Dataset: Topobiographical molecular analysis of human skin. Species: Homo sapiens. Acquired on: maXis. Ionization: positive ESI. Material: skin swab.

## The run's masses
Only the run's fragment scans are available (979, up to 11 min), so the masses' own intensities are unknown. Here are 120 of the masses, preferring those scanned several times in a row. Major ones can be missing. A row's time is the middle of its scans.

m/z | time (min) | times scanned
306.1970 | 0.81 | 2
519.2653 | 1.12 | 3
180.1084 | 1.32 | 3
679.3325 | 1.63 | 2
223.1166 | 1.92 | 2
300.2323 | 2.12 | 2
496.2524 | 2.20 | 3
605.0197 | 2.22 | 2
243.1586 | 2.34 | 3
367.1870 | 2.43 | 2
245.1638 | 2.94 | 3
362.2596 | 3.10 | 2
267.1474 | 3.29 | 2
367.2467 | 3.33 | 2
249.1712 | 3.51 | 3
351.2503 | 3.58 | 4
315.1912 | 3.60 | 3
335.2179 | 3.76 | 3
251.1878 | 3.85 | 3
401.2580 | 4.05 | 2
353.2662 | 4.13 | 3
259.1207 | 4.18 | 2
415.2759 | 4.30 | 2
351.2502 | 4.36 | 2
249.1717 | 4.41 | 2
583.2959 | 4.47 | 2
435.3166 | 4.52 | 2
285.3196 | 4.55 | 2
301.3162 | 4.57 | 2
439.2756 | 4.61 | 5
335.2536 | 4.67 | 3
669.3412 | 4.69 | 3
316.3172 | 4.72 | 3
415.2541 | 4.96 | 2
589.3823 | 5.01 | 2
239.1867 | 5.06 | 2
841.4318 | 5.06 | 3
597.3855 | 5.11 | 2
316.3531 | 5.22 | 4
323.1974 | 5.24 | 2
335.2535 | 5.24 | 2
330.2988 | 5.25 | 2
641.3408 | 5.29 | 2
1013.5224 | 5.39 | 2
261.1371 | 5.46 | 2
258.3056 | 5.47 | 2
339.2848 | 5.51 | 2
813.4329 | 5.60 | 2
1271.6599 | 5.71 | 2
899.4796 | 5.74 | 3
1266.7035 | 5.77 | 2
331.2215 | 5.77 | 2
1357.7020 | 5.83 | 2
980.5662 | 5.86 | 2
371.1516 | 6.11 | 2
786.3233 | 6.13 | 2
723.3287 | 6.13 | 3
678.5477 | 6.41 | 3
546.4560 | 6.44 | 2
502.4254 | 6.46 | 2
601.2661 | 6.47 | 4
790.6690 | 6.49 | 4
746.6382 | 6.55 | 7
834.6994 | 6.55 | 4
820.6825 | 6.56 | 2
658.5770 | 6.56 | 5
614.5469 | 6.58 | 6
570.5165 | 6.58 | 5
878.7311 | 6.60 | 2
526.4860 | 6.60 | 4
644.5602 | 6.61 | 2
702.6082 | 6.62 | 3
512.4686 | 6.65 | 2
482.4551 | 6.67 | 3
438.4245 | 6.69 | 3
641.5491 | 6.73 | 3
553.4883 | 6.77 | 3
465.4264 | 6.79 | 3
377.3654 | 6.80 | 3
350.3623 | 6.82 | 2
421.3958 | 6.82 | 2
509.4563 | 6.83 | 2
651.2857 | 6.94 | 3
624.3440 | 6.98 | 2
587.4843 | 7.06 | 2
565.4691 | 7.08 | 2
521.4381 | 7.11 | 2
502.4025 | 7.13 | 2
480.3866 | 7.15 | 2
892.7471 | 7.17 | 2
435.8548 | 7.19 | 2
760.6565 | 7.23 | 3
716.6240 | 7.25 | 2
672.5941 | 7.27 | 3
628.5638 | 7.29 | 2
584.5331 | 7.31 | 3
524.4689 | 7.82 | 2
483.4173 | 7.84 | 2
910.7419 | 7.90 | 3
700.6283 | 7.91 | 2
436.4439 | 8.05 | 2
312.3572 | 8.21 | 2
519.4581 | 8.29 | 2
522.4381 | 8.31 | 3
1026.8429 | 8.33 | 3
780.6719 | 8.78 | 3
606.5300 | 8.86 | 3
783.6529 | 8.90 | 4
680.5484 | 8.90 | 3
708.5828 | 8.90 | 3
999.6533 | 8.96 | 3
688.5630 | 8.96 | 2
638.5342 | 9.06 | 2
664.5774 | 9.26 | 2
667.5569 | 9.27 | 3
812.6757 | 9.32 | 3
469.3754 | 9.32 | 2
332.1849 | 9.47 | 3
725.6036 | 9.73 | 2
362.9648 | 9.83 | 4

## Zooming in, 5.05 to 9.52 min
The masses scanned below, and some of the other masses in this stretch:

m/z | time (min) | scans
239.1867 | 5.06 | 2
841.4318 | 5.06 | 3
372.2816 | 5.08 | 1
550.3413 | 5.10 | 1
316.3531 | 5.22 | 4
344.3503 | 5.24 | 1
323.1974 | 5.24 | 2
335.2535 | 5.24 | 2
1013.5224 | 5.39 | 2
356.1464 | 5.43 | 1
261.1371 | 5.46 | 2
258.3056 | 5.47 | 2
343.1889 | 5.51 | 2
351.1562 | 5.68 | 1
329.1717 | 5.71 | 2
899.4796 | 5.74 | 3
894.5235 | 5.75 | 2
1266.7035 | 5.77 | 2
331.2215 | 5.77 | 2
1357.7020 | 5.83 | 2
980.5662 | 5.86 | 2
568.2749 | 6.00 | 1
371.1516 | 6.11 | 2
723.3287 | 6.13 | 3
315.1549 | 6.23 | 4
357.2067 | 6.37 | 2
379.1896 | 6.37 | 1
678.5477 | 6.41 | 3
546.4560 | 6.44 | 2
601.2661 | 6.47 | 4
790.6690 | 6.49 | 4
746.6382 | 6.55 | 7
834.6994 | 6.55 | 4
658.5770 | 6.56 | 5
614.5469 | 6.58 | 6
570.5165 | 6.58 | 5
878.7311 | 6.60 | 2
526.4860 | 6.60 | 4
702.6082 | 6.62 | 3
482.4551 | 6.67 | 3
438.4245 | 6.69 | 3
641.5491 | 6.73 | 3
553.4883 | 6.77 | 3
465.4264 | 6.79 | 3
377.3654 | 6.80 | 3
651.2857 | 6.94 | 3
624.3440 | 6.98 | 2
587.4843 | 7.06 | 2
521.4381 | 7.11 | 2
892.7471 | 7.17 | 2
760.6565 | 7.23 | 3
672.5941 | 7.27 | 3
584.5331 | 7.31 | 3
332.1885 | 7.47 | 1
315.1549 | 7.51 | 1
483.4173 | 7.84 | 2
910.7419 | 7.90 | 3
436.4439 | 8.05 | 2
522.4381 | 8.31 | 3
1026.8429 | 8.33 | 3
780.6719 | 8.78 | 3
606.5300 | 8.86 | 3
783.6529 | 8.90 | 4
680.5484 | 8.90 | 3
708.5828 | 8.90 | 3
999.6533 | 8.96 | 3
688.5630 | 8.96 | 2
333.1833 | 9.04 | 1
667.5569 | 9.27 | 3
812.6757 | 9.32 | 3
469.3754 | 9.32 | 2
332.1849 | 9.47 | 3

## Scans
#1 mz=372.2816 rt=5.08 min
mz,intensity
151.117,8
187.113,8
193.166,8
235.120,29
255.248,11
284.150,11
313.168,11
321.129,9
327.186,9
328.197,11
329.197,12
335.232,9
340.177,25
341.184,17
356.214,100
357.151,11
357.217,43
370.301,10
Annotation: Best ion formula, uncertain: C19H38N3O4+. A better scan would help confirm this. Much of the strong signal is not assigned to this ion.

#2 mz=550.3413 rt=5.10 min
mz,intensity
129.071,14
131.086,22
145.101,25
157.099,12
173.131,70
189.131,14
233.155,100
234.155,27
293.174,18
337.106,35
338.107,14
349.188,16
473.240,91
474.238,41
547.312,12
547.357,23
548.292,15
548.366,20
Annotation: Best ion formula, uncertain: C23H52NO13+. The call may need more than this one scan.

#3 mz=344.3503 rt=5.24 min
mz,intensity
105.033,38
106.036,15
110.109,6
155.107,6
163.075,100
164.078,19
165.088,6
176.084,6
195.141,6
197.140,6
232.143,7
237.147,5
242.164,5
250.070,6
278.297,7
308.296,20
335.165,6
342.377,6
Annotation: Best ion formula, uncertain: C21H46NO2+. A better scan would help confirm this.

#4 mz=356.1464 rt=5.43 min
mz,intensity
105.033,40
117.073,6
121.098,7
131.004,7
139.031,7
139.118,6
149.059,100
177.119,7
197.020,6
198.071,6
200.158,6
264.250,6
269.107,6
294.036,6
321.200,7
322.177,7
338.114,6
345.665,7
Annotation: Best ion formula, uncertain: C20H22NO5+. A better scan would help confirm this.
Peak assignments:
105.033: C7H5O+
149.059: C9H9O2+

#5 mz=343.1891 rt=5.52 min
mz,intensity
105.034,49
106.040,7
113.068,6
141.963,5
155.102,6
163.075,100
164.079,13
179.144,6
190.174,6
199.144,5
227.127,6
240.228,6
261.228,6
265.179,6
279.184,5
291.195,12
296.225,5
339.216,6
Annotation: Best ion formula, uncertain: C21H27O4+. A better scan would help confirm this.
Peak assignments:
105.034: C7H5O+
163.075: C10H11O2+
179.144: C12H19O+
227.127: C12H19O4+

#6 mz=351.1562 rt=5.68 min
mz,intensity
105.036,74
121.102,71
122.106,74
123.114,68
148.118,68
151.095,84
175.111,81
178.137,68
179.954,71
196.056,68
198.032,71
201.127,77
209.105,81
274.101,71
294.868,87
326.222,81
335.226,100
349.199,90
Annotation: Best ion formula, uncertain: C20H24NaO4+. This ion alone may not settle the call.

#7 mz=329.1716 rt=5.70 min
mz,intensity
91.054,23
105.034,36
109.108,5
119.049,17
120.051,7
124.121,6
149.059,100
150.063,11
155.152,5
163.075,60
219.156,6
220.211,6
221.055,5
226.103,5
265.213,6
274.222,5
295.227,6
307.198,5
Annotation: Best ion formula, uncertain: C20H25O4+. A better scan would help confirm this.
Peak assignments:
91.054: C7H7+
105.034: C7H5O+
119.049: C8H7O+
149.059: C9H9O2+
163.075: C10H11O2+

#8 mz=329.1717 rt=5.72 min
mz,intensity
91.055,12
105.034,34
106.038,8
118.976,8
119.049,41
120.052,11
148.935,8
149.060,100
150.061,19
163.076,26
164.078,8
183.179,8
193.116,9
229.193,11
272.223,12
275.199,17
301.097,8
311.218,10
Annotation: Best ion formula, uncertain: C20H25O4+.
Candidates for C20H24O4 [M+H]+, with the chance of each:
29% COc1ccc(OCc2cc(C=O)ccc2OC)c(C(C)(C)C)c1
71% other
Peak assignments:
91.055: C7H7+
105.034: C7H5O+
119.049: C8H7O+
149.060: C9H9O2+
163.076: C10H11O2+
229.193: C17H25+ (C3O4 lost)

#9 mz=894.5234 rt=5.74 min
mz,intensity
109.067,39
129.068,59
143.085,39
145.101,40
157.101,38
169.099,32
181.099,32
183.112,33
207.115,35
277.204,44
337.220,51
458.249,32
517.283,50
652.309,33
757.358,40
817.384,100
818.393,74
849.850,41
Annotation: Best ion formula, uncertain: C47H76NO15+.
Candidates for C47H75NO15 [M+H]+, with the chance of each:
32% CC1C=CC=CC=CC=CC=CC=CC=CC(OC2OC(C)C(O)C(N)C2O)CC2OC(O)(CC(O)C(O)CCC(O)CC(O)CC(O)CC(=O)OC(C)C(C)C1O)CC(O)C2C
4% CC1C=CC=CC=CC=CC=CC=CC=CC(OC2OC(C)C(O)C(N)C2O)CC2OC(O)(CC(O)CC(O)C(O)CCC(O)CC(O)CC(=O)OC(C)C(C)C1O)CC(O)C2C
4% CC1C=CC=CC=CC=CC=CC=CC=CC(OC2OC(C)C(O)C(N)C2O)CC2OC(O)(CC(O)CC(O)CC(O)CC(O)CC(O)CC(=O)OC(C)C(C)C1O)CC(O)C2C
60% other
Peak assignments:
129.068: C10H9+
143.085: C11H11+
145.101: C11H13+
157.101: C12H13+
169.099: C13H13+
181.099: C14H13+
207.115: C16H15+
337.220: C16H33O7+
517.283: C22H45O13+
652.309: C29H50NO15+

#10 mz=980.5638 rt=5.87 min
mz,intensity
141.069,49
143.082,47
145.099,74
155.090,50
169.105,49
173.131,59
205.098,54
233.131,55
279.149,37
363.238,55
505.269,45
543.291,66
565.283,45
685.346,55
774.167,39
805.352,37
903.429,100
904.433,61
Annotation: Best ion formula, uncertain: C51H82NO17+. A better scan would help confirm this.
Candidates for C51H81NO17 [M+H]+, with the chance of each:
24% CCCCOC(=O)C1C(O)CC2(O)CC(O)CC(O)C(O)CCC(O)CC(O)CC(=O)OC(C)C(C)C(O)C(C)C=CC=CC=CC=CC=CC=CC=CC(OC3OC(C)C(O)C(N)C3O)CC1O2
6% CCCCOC(=O)C1C(O)CC2OC1CC(OC1OC(C)C(O)C(N)C1O)C=CC=CC=CC=CC=CC=CC=CC(C)C(O)C(C)C(C)OC(=O)CC(O)CC(O)CCC(O)C(O)CC(O)C2O
70% other
Peak assignments:
141.069: C11H9+
145.099: C11H13+
173.131: C13H17+
205.098: C16H13+
233.131: C18H17+
363.238: C18H35O7+
505.269: C35H37O3+
543.291: C31H43O8+
565.283: C26H45O13+

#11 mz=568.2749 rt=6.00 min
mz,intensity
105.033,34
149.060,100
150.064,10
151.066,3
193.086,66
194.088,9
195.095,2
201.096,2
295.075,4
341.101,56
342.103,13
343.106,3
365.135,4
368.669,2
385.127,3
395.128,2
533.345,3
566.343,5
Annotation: Best ion formula, uncertain: C28H42NO11+.
Peak assignments:
105.033: C7H5O+
149.060: C9H9O2+
193.086: C11H13O3+

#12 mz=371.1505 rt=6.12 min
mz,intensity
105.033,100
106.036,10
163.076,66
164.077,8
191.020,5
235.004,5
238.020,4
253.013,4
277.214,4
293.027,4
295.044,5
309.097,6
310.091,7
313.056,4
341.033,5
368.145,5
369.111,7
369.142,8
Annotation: Best ion formula, uncertain: C21H23O6+. A better scan would help confirm this.
Peak assignments:
105.033: C7H5O+
163.076: C10H11O2+

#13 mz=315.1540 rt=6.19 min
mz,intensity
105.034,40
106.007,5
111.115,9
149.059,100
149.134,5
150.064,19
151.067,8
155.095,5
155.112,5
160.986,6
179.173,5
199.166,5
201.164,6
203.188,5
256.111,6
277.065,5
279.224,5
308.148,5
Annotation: Best ion formula, uncertain: C17H24NaO4+.
Candidates for C17H24O4 [M+Na]+, with the chance of each:
19% 2-octanoyloxyethyl benzoate, CCCCCCCC(=O)OCCOC(=O)c1ccccc1
5% 2-(2-ethylhexanoyloxy)ethyl benzoate, CCCCC(CC)C(=O)OCCOC(=O)c1ccccc1
76% other
Peak assignments:
105.034: C7H5O+
111.115: C8H15+
149.059: C9H9O2+
201.164: C15H21+

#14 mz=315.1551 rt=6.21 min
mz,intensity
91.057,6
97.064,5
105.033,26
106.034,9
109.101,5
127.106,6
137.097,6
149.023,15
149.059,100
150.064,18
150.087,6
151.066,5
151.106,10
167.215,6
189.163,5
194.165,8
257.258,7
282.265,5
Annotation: Best ion formula, uncertain: C17H24NaO4+.
Candidates for C17H24O4 [M+Na]+, with the chance of each:
18% 2-octanoyloxyethyl benzoate, CCCCCCCC(=O)OCCOC(=O)c1ccccc1
5% 2-(2-ethylhexanoyloxy)ethyl benzoate, CCCCC(CC)C(=O)OCCOC(=O)c1ccccc1
77% other
Peak assignments:
105.033: C7H5O+
109.101: C8H13+
137.097: C9H13O+
149.023: C8H5O3+
149.059: C9H9O2+
189.163: C14H21+

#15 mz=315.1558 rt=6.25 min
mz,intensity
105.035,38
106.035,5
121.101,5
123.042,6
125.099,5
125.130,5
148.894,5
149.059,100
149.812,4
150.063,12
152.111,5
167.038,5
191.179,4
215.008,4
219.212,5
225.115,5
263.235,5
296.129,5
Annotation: Best ion formula, uncertain: C17H24NaO4+.
Candidates for C17H24O4 [M+Na]+, with the chance of each:
19% 2-octanoyloxyethyl benzoate, CCCCCCCC(=O)OCCOC(=O)c1ccccc1
5% 2-(2-ethylhexanoyloxy)ethyl benzoate, CCCCC(CC)C(=O)OCCOC(=O)c1ccccc1
76% other
Peak assignments:
105.035: C7H5O+
121.101: C9H13+
125.130: C9H17+
149.059: C9H9O2+
191.179: C14H23+

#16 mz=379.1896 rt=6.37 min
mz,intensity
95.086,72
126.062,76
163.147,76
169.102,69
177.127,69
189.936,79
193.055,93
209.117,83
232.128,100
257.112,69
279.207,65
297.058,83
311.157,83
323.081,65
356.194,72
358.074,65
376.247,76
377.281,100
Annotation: Composition C22H28NaO4+; not identified further. This ion alone may not settle the call.

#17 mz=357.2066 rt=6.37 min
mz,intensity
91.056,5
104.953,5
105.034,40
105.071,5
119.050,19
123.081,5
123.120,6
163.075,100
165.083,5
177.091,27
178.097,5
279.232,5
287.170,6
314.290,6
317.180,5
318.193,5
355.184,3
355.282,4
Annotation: Ion C22H29O4+, likely [M+H]+ of C22H28O4; structure open.
Peak assignments:
105.034: C7H5O+
119.050: C8H7O+
123.081: C8H11O+
163.075: C10H11O2+
177.091: C11H13O2+

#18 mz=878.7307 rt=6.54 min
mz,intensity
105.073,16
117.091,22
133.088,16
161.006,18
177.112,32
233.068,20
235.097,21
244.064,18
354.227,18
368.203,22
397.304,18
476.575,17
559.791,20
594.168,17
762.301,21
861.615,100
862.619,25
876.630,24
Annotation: Best ion formula, uncertain: C56H96NO6+. A better scan would help confirm this.

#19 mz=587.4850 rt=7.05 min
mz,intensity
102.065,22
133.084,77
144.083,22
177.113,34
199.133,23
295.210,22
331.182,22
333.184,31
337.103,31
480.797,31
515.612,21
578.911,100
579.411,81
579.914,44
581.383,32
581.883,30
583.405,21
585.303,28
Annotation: Best ion formula, uncertain: C34H67O7+. A better scan would help confirm this.

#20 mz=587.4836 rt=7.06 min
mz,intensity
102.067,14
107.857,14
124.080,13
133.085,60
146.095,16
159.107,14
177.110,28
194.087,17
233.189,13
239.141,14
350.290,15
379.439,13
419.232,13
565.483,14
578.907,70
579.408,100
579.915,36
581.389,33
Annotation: Best ion formula, uncertain: C34H67O7+. A better scan would help confirm this.

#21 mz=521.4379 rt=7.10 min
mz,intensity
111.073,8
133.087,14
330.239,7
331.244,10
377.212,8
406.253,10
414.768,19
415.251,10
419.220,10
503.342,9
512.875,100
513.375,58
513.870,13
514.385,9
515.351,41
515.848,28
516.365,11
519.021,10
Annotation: Best ion formula, uncertain: C29H61O7+.

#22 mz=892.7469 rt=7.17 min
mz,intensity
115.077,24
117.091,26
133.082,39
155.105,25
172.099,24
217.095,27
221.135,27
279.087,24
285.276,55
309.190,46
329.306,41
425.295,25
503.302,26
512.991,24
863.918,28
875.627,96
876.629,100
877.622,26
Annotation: Best ion formula, uncertain: C57H98NO6+. A better scan would help confirm this.

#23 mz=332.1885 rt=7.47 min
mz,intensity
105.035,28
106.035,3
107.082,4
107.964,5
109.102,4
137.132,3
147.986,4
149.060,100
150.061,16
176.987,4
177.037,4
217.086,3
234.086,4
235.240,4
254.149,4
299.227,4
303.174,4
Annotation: Best ion formula, uncertain: C19H26NO4+. A better scan would help confirm this.
Peak assignments:
149.060: C9H9O2+

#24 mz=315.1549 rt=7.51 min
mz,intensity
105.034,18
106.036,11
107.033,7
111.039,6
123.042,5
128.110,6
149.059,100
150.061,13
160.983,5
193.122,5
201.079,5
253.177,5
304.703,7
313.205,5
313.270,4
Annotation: Best ion formula, uncertain: C17H24NaO4+.
Candidates for C17H24O4 [M+Na]+, with the chance of each:
19% 2-octanoyloxyethyl benzoate, CCCCCCCC(=O)OCCOC(=O)c1ccccc1
5% 2-(2-ethylhexanoyloxy)ethyl benzoate, CCCCC(CC)C(=O)OCCOC(=O)c1ccccc1
76% other
Peak assignments:
105.034: C7H5O+
107.033: C3H7O4+
111.039: C4H8NaO2+
149.059: C9H9O2+
193.122: C12H17O2+

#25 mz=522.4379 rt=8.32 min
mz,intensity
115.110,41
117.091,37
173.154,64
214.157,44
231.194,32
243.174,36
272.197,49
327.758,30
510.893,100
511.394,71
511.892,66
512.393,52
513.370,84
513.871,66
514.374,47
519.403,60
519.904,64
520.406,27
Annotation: Best ion formula, uncertain: C28H60NO7+. A better scan would help confirm this.

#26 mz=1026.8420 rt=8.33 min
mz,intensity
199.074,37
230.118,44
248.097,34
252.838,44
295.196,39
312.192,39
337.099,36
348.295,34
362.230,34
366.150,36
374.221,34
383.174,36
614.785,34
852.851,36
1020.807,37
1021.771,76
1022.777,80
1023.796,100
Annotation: Best ion formula, uncertain: C67H112NO6+. A better scan would help confirm this.

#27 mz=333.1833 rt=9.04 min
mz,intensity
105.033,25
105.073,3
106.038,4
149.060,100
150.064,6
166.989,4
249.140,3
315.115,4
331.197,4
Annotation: Ion C18H25N2O4+, likely [M+H]+ of C18H24N2O4; structure open.
Peak assignments:
105.033: C7H5O+
149.060: C9H9O2+

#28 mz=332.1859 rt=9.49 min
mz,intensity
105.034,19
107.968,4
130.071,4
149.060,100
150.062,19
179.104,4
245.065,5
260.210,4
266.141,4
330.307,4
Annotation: Best ion formula, uncertain: C19H26NO4+. A better scan would help confirm this.
Peak assignments:
105.034: C7H5O+
149.060: C9H9O2+

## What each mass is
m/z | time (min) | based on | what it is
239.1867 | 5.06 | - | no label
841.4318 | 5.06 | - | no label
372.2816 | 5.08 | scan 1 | tentatively C19H38N3O4+ (the spectrum may be mixed)
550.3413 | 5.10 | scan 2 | tentatively C23H52NO13+
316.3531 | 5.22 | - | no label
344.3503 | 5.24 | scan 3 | tentatively C21H46NO2+
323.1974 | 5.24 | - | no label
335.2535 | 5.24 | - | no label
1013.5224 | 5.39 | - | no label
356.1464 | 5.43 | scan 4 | tentatively C20H22NO5+
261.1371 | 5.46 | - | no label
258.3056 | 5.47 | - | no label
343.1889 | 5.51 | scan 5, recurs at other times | tentatively C21H27O4+ (perhaps background, or a peak's tail)
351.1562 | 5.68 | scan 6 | tentatively C20H24NaO4+
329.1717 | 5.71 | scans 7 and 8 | tentatively C20H25O4+
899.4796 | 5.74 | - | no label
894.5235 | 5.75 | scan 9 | tentatively C47H76NO15+
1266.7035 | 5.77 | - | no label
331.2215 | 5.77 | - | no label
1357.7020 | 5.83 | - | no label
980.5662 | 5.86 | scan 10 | tentatively C51H82NO17+
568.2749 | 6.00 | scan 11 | tentatively C28H42NO11+
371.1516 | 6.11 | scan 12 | tentatively C21H23O6+
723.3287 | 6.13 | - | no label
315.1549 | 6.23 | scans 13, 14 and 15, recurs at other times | tentatively C17H24NaO4+ (perhaps background, or a peak's tail)
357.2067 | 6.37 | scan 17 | probably C22H28O4 [M+H]+
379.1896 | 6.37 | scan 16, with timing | probably [M+Na]+ of the molecule that gives 357.2067 (C22H28O4)
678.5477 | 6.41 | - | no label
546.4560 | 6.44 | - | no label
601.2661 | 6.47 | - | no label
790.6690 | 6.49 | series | probably an ethoxylated polymer, in a series 44.026 Da apart in neutral mass
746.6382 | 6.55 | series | probably an ethoxylated polymer, in a series 44.026 Da apart in neutral mass
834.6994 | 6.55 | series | probably an ethoxylated polymer, in a series 44.026 Da apart in neutral mass
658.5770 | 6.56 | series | probably an ethoxylated polymer, in a series 44.026 Da apart in neutral mass
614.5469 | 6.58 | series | probably an ethoxylated polymer, in a series 44.026 Da apart in neutral mass
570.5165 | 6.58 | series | probably an ethoxylated polymer, in a series 44.026 Da apart in neutral mass
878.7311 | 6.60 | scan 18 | tentatively C56H96NO6+, in a PEG-type series, so probably a contaminant
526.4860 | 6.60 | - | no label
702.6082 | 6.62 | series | probably an ethoxylated polymer, in a series 44.026 Da apart in neutral mass
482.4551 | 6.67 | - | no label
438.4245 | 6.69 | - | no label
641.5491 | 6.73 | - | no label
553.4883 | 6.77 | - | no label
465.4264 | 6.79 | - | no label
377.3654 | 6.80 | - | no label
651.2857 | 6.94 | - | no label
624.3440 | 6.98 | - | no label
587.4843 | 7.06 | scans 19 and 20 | tentatively C34H67O7+, in a PEG-type series, so probably a contaminant
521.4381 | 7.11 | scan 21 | tentatively C29H61O7+, in a PEG-type series, so probably a contaminant
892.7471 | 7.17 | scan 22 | tentatively C57H98NO6+
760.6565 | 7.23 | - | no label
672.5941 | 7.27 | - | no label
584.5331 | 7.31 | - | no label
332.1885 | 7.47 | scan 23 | tentatively C19H26NO4+
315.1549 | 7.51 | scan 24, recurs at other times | tentatively C17H24NaO4+ (perhaps background, or a peak's tail)
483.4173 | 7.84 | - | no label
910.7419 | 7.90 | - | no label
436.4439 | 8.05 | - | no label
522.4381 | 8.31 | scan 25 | tentatively C28H60NO7+
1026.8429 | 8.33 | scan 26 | tentatively C67H112NO6+
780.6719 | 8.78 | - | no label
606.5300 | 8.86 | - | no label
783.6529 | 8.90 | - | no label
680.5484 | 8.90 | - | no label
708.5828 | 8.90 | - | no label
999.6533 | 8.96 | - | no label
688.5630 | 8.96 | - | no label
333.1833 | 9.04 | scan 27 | probably C18H24N2O4 [M+H]+
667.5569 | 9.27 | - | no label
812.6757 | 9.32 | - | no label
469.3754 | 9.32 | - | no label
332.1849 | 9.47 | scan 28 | tentatively C19H26NO4+

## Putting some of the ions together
- At 6.37 min, 2 masses probably come from one molecule, C22H28O4: 357.2067 [M+H]+ and 379.1896 [M+Na]+.